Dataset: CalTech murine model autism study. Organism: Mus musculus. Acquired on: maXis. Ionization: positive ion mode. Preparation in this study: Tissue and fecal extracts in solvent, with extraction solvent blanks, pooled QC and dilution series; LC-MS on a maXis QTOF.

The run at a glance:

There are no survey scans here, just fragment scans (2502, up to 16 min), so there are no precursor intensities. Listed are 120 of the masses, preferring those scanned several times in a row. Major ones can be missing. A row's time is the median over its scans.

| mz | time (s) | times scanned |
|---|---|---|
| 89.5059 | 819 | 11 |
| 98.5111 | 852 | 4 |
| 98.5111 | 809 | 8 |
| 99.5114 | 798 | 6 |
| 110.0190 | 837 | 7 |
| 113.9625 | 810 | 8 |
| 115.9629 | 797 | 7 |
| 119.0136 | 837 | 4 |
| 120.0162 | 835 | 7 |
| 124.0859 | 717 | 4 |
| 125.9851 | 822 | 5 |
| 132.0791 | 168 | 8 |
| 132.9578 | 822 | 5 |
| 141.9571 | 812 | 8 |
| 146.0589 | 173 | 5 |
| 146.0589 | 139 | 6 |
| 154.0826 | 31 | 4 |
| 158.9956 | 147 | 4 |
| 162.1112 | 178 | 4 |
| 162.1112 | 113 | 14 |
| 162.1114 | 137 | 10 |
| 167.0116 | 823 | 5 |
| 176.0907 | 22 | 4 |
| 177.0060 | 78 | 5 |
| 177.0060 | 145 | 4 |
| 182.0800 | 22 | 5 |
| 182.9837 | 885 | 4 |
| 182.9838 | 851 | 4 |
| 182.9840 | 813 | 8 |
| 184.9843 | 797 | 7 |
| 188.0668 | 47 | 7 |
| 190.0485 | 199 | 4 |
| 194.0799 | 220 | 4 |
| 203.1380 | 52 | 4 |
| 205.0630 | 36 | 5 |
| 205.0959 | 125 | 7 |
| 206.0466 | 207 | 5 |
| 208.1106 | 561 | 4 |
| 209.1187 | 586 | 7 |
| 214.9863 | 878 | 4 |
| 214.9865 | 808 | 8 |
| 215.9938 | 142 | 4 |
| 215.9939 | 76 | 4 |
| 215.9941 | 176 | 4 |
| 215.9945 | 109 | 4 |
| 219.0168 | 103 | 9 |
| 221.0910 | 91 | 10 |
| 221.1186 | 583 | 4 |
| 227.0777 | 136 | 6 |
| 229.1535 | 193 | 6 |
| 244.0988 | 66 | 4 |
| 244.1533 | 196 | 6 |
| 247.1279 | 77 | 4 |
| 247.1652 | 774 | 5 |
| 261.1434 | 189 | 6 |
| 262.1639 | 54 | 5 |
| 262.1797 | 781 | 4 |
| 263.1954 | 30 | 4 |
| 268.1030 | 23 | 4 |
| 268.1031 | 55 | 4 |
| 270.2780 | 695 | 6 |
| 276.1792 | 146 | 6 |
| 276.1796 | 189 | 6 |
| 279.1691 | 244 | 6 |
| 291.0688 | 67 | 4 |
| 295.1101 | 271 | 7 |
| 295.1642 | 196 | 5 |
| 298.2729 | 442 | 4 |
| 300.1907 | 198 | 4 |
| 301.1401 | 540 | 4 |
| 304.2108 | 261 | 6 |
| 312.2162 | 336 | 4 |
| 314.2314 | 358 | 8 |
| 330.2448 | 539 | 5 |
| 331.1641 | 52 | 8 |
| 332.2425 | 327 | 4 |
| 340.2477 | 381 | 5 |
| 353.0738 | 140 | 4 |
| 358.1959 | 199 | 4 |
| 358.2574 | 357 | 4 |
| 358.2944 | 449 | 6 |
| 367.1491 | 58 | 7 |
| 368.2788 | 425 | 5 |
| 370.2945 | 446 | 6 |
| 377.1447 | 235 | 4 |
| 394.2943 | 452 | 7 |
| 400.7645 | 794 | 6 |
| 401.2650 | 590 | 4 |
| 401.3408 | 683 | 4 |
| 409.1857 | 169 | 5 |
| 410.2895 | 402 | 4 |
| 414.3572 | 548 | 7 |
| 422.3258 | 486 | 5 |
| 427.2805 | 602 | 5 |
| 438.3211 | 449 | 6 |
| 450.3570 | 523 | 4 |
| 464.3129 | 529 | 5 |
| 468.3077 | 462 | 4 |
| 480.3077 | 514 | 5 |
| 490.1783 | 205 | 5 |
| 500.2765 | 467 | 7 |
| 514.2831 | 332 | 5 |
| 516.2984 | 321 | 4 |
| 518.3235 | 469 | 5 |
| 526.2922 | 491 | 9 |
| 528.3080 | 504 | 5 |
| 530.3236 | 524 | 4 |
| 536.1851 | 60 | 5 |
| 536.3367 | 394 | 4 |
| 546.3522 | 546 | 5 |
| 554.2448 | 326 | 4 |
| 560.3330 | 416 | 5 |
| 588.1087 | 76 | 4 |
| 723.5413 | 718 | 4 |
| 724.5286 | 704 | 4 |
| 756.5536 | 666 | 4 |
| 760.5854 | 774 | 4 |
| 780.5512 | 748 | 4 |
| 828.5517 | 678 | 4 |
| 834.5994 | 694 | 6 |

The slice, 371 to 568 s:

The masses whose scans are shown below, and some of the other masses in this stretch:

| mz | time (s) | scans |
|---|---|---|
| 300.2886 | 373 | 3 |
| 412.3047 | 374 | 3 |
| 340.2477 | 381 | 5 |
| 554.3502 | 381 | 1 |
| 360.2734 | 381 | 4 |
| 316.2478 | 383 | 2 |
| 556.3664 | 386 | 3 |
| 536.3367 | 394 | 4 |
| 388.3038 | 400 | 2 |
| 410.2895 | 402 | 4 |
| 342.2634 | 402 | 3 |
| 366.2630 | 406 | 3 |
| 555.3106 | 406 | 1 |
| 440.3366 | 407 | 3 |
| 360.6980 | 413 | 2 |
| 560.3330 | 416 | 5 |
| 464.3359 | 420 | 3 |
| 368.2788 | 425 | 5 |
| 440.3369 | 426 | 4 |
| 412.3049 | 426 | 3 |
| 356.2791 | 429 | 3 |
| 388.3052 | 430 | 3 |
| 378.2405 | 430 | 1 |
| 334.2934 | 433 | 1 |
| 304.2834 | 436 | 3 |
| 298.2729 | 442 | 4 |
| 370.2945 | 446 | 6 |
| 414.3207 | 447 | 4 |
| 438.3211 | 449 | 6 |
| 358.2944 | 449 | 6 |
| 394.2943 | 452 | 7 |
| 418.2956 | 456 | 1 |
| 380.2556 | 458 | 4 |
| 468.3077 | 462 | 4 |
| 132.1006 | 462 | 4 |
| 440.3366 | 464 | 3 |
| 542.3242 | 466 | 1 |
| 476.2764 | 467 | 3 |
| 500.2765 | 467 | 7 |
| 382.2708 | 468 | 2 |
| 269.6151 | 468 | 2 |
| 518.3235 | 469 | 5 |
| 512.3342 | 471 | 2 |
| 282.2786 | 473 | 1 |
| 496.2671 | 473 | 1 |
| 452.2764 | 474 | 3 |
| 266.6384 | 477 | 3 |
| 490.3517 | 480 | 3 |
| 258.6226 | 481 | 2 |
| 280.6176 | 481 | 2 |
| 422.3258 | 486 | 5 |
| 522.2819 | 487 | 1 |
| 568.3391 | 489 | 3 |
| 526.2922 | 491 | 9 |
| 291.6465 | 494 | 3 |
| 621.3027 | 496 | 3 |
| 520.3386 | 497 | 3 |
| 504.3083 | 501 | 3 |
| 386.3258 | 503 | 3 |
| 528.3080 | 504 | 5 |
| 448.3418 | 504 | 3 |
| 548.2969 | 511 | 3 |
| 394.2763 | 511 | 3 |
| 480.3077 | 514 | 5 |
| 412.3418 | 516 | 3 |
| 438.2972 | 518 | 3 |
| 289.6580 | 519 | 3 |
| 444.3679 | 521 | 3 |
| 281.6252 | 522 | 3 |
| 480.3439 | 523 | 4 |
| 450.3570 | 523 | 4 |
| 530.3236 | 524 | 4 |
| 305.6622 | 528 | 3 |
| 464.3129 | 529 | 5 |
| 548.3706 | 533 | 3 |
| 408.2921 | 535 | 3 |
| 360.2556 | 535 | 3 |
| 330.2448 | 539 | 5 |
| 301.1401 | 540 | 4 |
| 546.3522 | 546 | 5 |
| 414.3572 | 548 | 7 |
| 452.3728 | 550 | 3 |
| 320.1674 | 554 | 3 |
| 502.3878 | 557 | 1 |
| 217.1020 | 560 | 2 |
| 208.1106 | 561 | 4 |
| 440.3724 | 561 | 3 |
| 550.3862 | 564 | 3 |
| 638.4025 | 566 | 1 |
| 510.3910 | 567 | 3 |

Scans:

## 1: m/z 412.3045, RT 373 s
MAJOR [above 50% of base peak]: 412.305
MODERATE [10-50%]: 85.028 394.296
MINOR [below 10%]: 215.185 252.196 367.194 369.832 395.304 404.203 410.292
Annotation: acylcarnitine; CAR 16:2;O; C23H41NO5; [M+H]+.
Peaks:
  85.028 C4H5O2+
  252.196 C15H26NO2+
  394.296 C23H40NO4+ (H2O lost)
  412.305 precursor

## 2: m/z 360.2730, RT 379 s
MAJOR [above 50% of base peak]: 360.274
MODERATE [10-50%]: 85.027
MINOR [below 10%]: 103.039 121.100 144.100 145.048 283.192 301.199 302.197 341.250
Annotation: [M+H]+ of CAR 12:0;O, C19H37NO5 (rule-based lipid annotation).
Peaks:
  85.027 C4H5O2+
  103.039 C4H7O3+
  121.100 C9H13+
  144.100 C7H14NO2+
  145.048 C6H9O4+
  301.199 C16H29O5+ (C3H9N lost)
  360.274 precursor

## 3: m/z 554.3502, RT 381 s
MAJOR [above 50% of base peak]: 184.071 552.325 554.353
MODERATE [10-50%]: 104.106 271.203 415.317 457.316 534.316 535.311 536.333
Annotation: Fragments with one fitting formula: 104.106 C5H14NO+. Often a marker: 104.106 (choline); isomers are possible. No confident formula. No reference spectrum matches.

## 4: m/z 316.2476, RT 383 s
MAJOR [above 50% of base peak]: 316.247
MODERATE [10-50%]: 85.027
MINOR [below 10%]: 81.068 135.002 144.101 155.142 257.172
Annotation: Level 3: CAR 10:0 | C17H33NO4 | [M+H]+. The spectrum gives chain length, not branching or attachment site.
Peaks:
  85.027 C4H5O2+
  144.101 C7H14NO2+
  155.142 C10H19O+
  257.172 C14H25O4+ (C3H9N lost)
  316.247 precursor

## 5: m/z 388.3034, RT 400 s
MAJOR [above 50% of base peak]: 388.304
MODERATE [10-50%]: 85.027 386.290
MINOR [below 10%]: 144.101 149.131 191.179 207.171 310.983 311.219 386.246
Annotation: Level 3: CAR 14:0;O | C21H41NO5 | [M+H]+. Only the carbons, unsaturation and extra oxygens of the chain are known.
Peaks:
  85.027 C4H5O2+
  144.101 C7H14NO2+
  149.131 C11H17+
  191.179 C14H23+
  207.171 C14H23O+
  311.219 C18H31O4+
  388.304 precursor

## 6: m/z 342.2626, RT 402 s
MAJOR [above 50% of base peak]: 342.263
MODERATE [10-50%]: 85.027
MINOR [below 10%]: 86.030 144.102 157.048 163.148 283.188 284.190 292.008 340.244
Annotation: [M+H]+ of CAR 12:1, C19H35NO4 (rule-based lipid annotation).
Peaks:
  85.027 C4H5O2+
  144.102 C7H14NO2+
  157.048 C7H9O4+
  163.148 C12H19+
  283.188 C16H27O4+ (C3H9N lost)
  342.263 precursor

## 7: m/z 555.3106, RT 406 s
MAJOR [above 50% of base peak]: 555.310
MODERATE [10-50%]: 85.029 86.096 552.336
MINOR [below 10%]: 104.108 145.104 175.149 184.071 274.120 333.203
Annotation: Fragments with one fitting formula: 86.096 C5H12N+, 85.029 C4H5O2+. No confident formula. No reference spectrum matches.

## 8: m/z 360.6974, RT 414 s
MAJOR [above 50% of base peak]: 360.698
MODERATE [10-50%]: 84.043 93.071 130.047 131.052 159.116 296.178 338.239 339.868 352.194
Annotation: Fragments with one fitting formula: 159.116 C12H15+, 93.071 C7H9+. No confident formula. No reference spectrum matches.

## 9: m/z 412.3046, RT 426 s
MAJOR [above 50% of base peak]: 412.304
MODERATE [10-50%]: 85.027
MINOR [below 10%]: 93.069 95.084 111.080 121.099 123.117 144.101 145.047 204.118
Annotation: CAR 16:2;O, C23H41NO5, [M+H]+; acylcarnitine by its class-specific fragments.
Peaks:
  85.027 C4H5O2+
  93.069 C7H9+
  95.084 C7H11+
  111.080 C7H11O+
  123.117 C9H15+
  144.101 C7H14NO2+
  412.304 precursor

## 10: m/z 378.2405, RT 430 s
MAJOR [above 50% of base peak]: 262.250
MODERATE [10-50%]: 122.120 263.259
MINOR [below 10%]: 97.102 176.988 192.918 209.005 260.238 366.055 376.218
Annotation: Ion formula C18H37NO5P+; adduct and structure open.

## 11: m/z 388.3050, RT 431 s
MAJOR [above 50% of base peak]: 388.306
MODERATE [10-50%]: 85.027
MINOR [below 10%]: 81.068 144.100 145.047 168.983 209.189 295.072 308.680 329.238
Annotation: Lipid: CAR 14:0;O (C21H41NO5, [M+H]+). The places of the oxygens and of any double bond are not determined.
Peaks:
  81.068 C6H9+
  85.027 C4H5O2+
  144.100 C7H14NO2+
  209.189 C14H25O+
  388.306 precursor

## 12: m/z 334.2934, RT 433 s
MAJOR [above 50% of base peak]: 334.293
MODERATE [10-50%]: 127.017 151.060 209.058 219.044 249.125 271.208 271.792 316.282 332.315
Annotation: Neutral losses: H2O to 316.282. No confident formula. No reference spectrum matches.

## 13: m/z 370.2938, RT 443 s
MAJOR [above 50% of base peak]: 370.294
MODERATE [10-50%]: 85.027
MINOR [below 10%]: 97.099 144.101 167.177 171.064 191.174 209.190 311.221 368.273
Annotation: Level 3: CAR 14:1 | C21H39NO4 | [M+H]+.
Peaks:
  85.027 C4H5O2+
  97.099 C7H13+
  144.101 C7H14NO2+
  167.177 C12H23+
  171.064 C8H11O4+
  209.190 C14H25O+
  311.221 C18H31O4+ (C3H9N lost)
  370.294 precursor

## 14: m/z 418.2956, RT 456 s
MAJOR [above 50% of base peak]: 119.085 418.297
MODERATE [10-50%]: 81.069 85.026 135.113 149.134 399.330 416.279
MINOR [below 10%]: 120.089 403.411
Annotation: Fragments with one fitting formula: 119.085 C9H11+. Ranked ion formulas (unconfirmed): C25H40NO4+ 0.30. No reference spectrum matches.

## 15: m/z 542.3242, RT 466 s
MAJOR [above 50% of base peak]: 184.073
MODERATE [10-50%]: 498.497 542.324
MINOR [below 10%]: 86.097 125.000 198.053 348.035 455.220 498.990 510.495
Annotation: Likely formula C28H48NO7P ([M+H]+, ion C28H49NO7P+). Likely class: Glycerophospholipids.
Peaks:
  86.097 C5H12N+
  125.000 C2H6O4P+
  198.053 C12H8NO2+
  455.220 C23H36O7P+ (C5H13N lost)
  542.324 precursor

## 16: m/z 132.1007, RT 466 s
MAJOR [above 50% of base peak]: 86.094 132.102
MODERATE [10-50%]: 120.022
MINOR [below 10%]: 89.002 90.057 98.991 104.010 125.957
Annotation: Likely formula C6H13NO2 ([M+H]+, ion C6H14NO2+). Likely class: Carboxylic acids and derivatives. A better scan would help confirm this.
Peaks:
  86.094 C5H12N+ (CH2O2 lost)
  132.102 precursor
Candidates for C6H13NO2 [M+H]+, with the chance of each:
  Leucine, CC(C)CC(N)C(=O)O: 16%
  Isoleucine, CCC(C)C(N)C(=O)O: 3%
  something else: 81%

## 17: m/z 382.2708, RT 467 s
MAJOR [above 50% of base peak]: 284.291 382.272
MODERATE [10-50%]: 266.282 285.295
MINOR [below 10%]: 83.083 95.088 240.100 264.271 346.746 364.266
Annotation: A weak lead: SPBP 18:0;O2, C18H40NO5P, [M+H]+. A better scan would help confirm this.
Peaks:
  240.100 C8H19NO5P+
  284.291 C18H38NO+ (H3PO4 lost)
  382.272 precursor

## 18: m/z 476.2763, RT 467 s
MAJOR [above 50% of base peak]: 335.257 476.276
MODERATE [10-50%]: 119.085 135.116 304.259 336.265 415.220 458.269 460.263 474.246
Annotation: Tentative composition C23H43NO7P+. Likely class: Glycerophospholipids.
Peaks:
  119.085 C9H11+
  135.116 C10H15+
  304.259 C20H34NO+
  335.257 C21H35O3+
  336.265 C17H39NO3P+
  415.220 C21H36O6P+ (C2H7NO lost)
  476.276 precursor

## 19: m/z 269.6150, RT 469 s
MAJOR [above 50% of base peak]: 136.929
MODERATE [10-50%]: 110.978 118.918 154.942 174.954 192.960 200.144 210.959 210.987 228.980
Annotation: No confident formula. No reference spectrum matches.

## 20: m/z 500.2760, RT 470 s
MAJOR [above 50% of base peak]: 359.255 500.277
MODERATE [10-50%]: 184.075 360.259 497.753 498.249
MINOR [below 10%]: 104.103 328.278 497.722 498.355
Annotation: Tentative composition C25H43NO7P+.

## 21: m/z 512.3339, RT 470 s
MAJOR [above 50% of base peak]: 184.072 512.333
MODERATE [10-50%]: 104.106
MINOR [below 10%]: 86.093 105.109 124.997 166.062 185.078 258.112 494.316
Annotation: A weak lead: LPC 16:0;O, C24H50NO8P, [M+H]+. A better scan would help confirm this.
Peaks:
  104.106 C5H14NO+
  166.062 C5H13NO3P+
  184.072 C5H15NO4P+
  512.333 precursor

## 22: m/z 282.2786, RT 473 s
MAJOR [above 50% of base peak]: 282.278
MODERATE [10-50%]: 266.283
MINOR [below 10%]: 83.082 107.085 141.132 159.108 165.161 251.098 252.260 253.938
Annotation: Tentative composition C18H36NO+.

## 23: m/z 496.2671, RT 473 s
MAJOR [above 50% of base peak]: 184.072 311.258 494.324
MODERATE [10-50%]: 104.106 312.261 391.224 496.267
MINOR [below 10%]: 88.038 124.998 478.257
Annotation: Ion formula C22H43NO9P+; adduct and structure open. Likely class: Glycerophospholipids.
Peaks:
  88.038 C3H6NO2+
  104.106 C5H14NO+
  124.998 C2H6O4P+
  184.072 C5H15NO4P+
  311.258 C19H35O3+
  391.224 C19H36O6P+
  478.257 C22H41NO8P+ (H2O lost)
  496.267 precursor

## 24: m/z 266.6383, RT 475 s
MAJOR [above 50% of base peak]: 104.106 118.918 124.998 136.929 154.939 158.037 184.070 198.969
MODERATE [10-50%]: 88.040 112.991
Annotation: No confident formula. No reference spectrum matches.

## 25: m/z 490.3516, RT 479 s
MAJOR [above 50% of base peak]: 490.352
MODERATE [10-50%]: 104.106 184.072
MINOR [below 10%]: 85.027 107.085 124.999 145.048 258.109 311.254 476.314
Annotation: Ranked ion formulas (unconfirmed): C29H48NO5+ 0.57. If C29H48NO5+: fragment formulas: 311.254 C19H35O3+, 258.109 C15H16NO3+, 145.048 C6H9O4+, 107.085 C8H11+, 104.106 C5H14NO+, 85.027 C4H5O2+. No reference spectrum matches.

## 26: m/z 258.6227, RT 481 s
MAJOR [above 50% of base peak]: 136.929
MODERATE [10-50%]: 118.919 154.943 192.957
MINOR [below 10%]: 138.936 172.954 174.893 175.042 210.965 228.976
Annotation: Likely inorganic or metal-containing ion.

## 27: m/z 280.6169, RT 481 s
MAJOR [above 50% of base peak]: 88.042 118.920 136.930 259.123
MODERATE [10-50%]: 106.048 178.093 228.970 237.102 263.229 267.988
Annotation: No confident formula. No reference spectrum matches.

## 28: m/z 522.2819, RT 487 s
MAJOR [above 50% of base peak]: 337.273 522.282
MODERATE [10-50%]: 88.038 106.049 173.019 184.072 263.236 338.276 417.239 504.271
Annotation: A weak lead: LPS 18:2, C24H44NO9P, [M+H]+. A better scan would help confirm this.
Peaks:
  88.038 C3H6NO2+
  106.049 C3H8NO3+
  173.019 C3H10O6P+
  184.072 C5H15NO4P+
  263.236 C18H31O+
  337.273 C21H37O3+
  417.239 C21H38O6P+
  504.271 C24H43NO8P+ (H2O lost)
  522.282 precursor

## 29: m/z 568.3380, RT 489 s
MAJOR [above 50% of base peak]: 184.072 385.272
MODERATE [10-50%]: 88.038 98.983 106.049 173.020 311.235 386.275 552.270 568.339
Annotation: Probably LPC 22:6, C30H50NO7P, as [M+H]+. A better scan would help confirm this.
Peaks:
  88.038 C3H6NO2+
  98.983 H4O4P+
  106.049 C3H8NO3+
  173.020 C3H10O6P+
  184.072 C5H15NO4P+
  385.272 C25H37O3+
  568.339 precursor

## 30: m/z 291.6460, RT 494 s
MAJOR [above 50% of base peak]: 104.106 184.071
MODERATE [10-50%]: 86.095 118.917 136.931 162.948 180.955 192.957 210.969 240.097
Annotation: Fragments with one fitting formula: 86.095 C5H12N+. No confident formula. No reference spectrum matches.

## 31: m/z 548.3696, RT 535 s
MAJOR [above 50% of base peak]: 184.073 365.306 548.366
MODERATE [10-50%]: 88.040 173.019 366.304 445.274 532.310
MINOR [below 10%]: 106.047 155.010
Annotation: A weak lead: LPC 20:2, C28H54NO7P, [M+H]+.
Peaks:
  88.040 C3H6NO2+
  173.019 C3H10O6P+
  548.366 precursor

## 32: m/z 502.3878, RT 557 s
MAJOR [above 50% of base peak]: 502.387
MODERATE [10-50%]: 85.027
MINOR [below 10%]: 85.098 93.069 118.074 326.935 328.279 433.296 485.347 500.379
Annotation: Fragments with one fitting formula: 93.069 C7H9+. Ranked ion formulas (unconfirmed): C31H52NO4+ 0.33. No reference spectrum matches.

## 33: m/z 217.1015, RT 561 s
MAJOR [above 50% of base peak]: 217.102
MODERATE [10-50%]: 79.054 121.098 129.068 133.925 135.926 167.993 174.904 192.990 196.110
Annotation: Fragments with one fitting formula: 79.054 C6H7+. No confident formula. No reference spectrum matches.

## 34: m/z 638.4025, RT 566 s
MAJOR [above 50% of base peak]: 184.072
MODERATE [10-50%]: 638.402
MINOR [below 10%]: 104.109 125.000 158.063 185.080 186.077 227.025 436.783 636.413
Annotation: A weak lead: PC 23:1;O2, C31H60NO10P, [M+H]+.
Peaks:
  125.000 C2H6O4P+
  184.072 C5H15NO4P+
  638.402 precursor

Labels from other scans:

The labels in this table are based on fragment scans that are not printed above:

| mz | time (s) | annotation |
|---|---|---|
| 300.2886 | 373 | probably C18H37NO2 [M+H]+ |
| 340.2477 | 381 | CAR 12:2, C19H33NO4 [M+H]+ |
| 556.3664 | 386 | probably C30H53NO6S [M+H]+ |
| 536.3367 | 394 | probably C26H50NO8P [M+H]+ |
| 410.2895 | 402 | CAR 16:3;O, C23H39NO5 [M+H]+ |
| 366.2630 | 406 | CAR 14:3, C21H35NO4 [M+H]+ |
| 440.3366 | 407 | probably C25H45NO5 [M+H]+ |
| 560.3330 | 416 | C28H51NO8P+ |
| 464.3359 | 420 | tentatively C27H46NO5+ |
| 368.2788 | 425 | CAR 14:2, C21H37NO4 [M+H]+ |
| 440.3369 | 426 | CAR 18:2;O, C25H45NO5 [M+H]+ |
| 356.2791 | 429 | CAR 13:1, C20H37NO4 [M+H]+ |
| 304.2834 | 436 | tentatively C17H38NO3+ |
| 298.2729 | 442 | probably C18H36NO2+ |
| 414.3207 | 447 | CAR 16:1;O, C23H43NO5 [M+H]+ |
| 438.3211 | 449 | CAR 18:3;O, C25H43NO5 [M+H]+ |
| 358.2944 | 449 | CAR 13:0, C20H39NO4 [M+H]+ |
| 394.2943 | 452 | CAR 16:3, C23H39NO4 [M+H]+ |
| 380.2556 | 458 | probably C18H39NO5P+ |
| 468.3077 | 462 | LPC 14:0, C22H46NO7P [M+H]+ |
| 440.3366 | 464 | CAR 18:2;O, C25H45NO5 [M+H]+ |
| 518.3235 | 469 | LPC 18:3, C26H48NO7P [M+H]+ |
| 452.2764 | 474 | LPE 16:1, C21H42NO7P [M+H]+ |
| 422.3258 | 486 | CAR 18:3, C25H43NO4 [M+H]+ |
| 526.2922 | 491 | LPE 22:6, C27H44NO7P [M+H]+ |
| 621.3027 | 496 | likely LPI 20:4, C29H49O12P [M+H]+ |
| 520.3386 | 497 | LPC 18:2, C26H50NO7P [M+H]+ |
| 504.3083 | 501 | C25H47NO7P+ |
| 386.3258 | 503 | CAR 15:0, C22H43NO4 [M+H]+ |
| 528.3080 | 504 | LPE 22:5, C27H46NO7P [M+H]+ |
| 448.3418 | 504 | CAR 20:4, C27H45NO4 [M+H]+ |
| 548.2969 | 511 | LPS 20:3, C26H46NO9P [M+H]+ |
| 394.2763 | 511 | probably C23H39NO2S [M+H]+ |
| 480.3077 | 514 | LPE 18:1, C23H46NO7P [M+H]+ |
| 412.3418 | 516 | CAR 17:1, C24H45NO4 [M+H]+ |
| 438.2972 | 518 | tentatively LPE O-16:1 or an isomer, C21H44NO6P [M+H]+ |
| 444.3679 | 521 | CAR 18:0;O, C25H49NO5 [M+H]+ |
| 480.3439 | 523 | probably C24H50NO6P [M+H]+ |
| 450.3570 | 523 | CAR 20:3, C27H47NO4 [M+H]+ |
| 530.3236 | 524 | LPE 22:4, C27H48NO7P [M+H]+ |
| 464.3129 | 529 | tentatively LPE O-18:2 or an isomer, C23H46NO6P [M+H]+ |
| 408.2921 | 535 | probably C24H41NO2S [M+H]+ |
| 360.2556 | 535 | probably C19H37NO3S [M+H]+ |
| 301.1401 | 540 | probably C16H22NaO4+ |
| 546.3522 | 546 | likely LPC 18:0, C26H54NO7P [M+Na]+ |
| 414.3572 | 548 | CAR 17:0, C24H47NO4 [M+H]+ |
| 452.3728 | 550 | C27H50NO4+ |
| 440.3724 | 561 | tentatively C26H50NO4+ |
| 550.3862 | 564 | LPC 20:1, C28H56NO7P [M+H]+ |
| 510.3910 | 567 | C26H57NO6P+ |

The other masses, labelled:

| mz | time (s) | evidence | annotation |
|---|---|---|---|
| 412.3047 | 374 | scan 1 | CAR 16:2;O, C23H41NO5 [M+H]+ |
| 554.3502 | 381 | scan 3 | unassigned |
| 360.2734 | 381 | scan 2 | CAR 12:0;O, C19H37NO5 [M+H]+ |
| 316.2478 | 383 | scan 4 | CAR 10:0, C17H33NO4 [M+H]+ |
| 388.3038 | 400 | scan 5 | CAR 14:0;O, C21H41NO5 [M+H]+ |
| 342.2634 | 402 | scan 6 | CAR 12:1, C19H35NO4 [M+H]+ |
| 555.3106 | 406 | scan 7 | unassigned |
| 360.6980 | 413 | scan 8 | unassigned |
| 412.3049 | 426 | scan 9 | CAR 16:2;O, C23H41NO5 [M+H]+ |
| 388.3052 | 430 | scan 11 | CAR 14:0;O, C21H41NO5 [M+H]+ |
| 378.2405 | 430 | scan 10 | probably C18H37NO5P+ |
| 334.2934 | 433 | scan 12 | unassigned |
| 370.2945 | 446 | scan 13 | CAR 14:1, C21H39NO4 [M+H]+ |
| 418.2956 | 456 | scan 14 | unassigned |
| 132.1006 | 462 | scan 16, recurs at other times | probably C6H13NO2 [M+H]+ (perhaps background, or a peak's tail) |
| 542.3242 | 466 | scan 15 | probably C28H48NO7P [M+H]+ |
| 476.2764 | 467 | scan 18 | tentatively C23H43NO7P+ |
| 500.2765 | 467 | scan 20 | tentatively C25H43NO7P+ |
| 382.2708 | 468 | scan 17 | tentatively SPBP 18:0;O2, C18H40NO5P [M+H]+ |
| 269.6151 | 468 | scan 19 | unassigned |
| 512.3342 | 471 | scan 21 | tentatively LPC 16:0;O, C24H50NO8P [M+H]+ |
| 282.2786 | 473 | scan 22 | tentatively C18H36NO+ |
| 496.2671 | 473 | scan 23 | C22H43NO9P+ |
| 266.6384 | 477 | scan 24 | unassigned |
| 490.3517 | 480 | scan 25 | unassigned |
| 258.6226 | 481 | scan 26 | probably an inorganic or metal-containing ion |
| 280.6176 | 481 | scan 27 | unassigned |
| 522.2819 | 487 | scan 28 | tentatively LPS 18:2, C24H44NO9P [M+H]+ |
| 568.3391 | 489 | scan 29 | likely LPC 22:6, C30H50NO7P [M+H]+ |
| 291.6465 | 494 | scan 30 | unassigned |
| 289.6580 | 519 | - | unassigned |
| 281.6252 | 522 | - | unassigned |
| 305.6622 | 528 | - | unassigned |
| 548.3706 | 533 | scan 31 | tentatively LPC 20:2, C28H54NO7P [M+H]+ |
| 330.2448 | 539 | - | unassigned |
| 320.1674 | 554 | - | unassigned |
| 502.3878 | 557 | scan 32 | unassigned |
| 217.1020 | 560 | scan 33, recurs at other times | unassigned (perhaps background, or a peak's tail) |
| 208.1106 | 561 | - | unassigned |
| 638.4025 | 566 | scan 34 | tentatively PC 23:1;O2, C31H60NO10P [M+H]+ |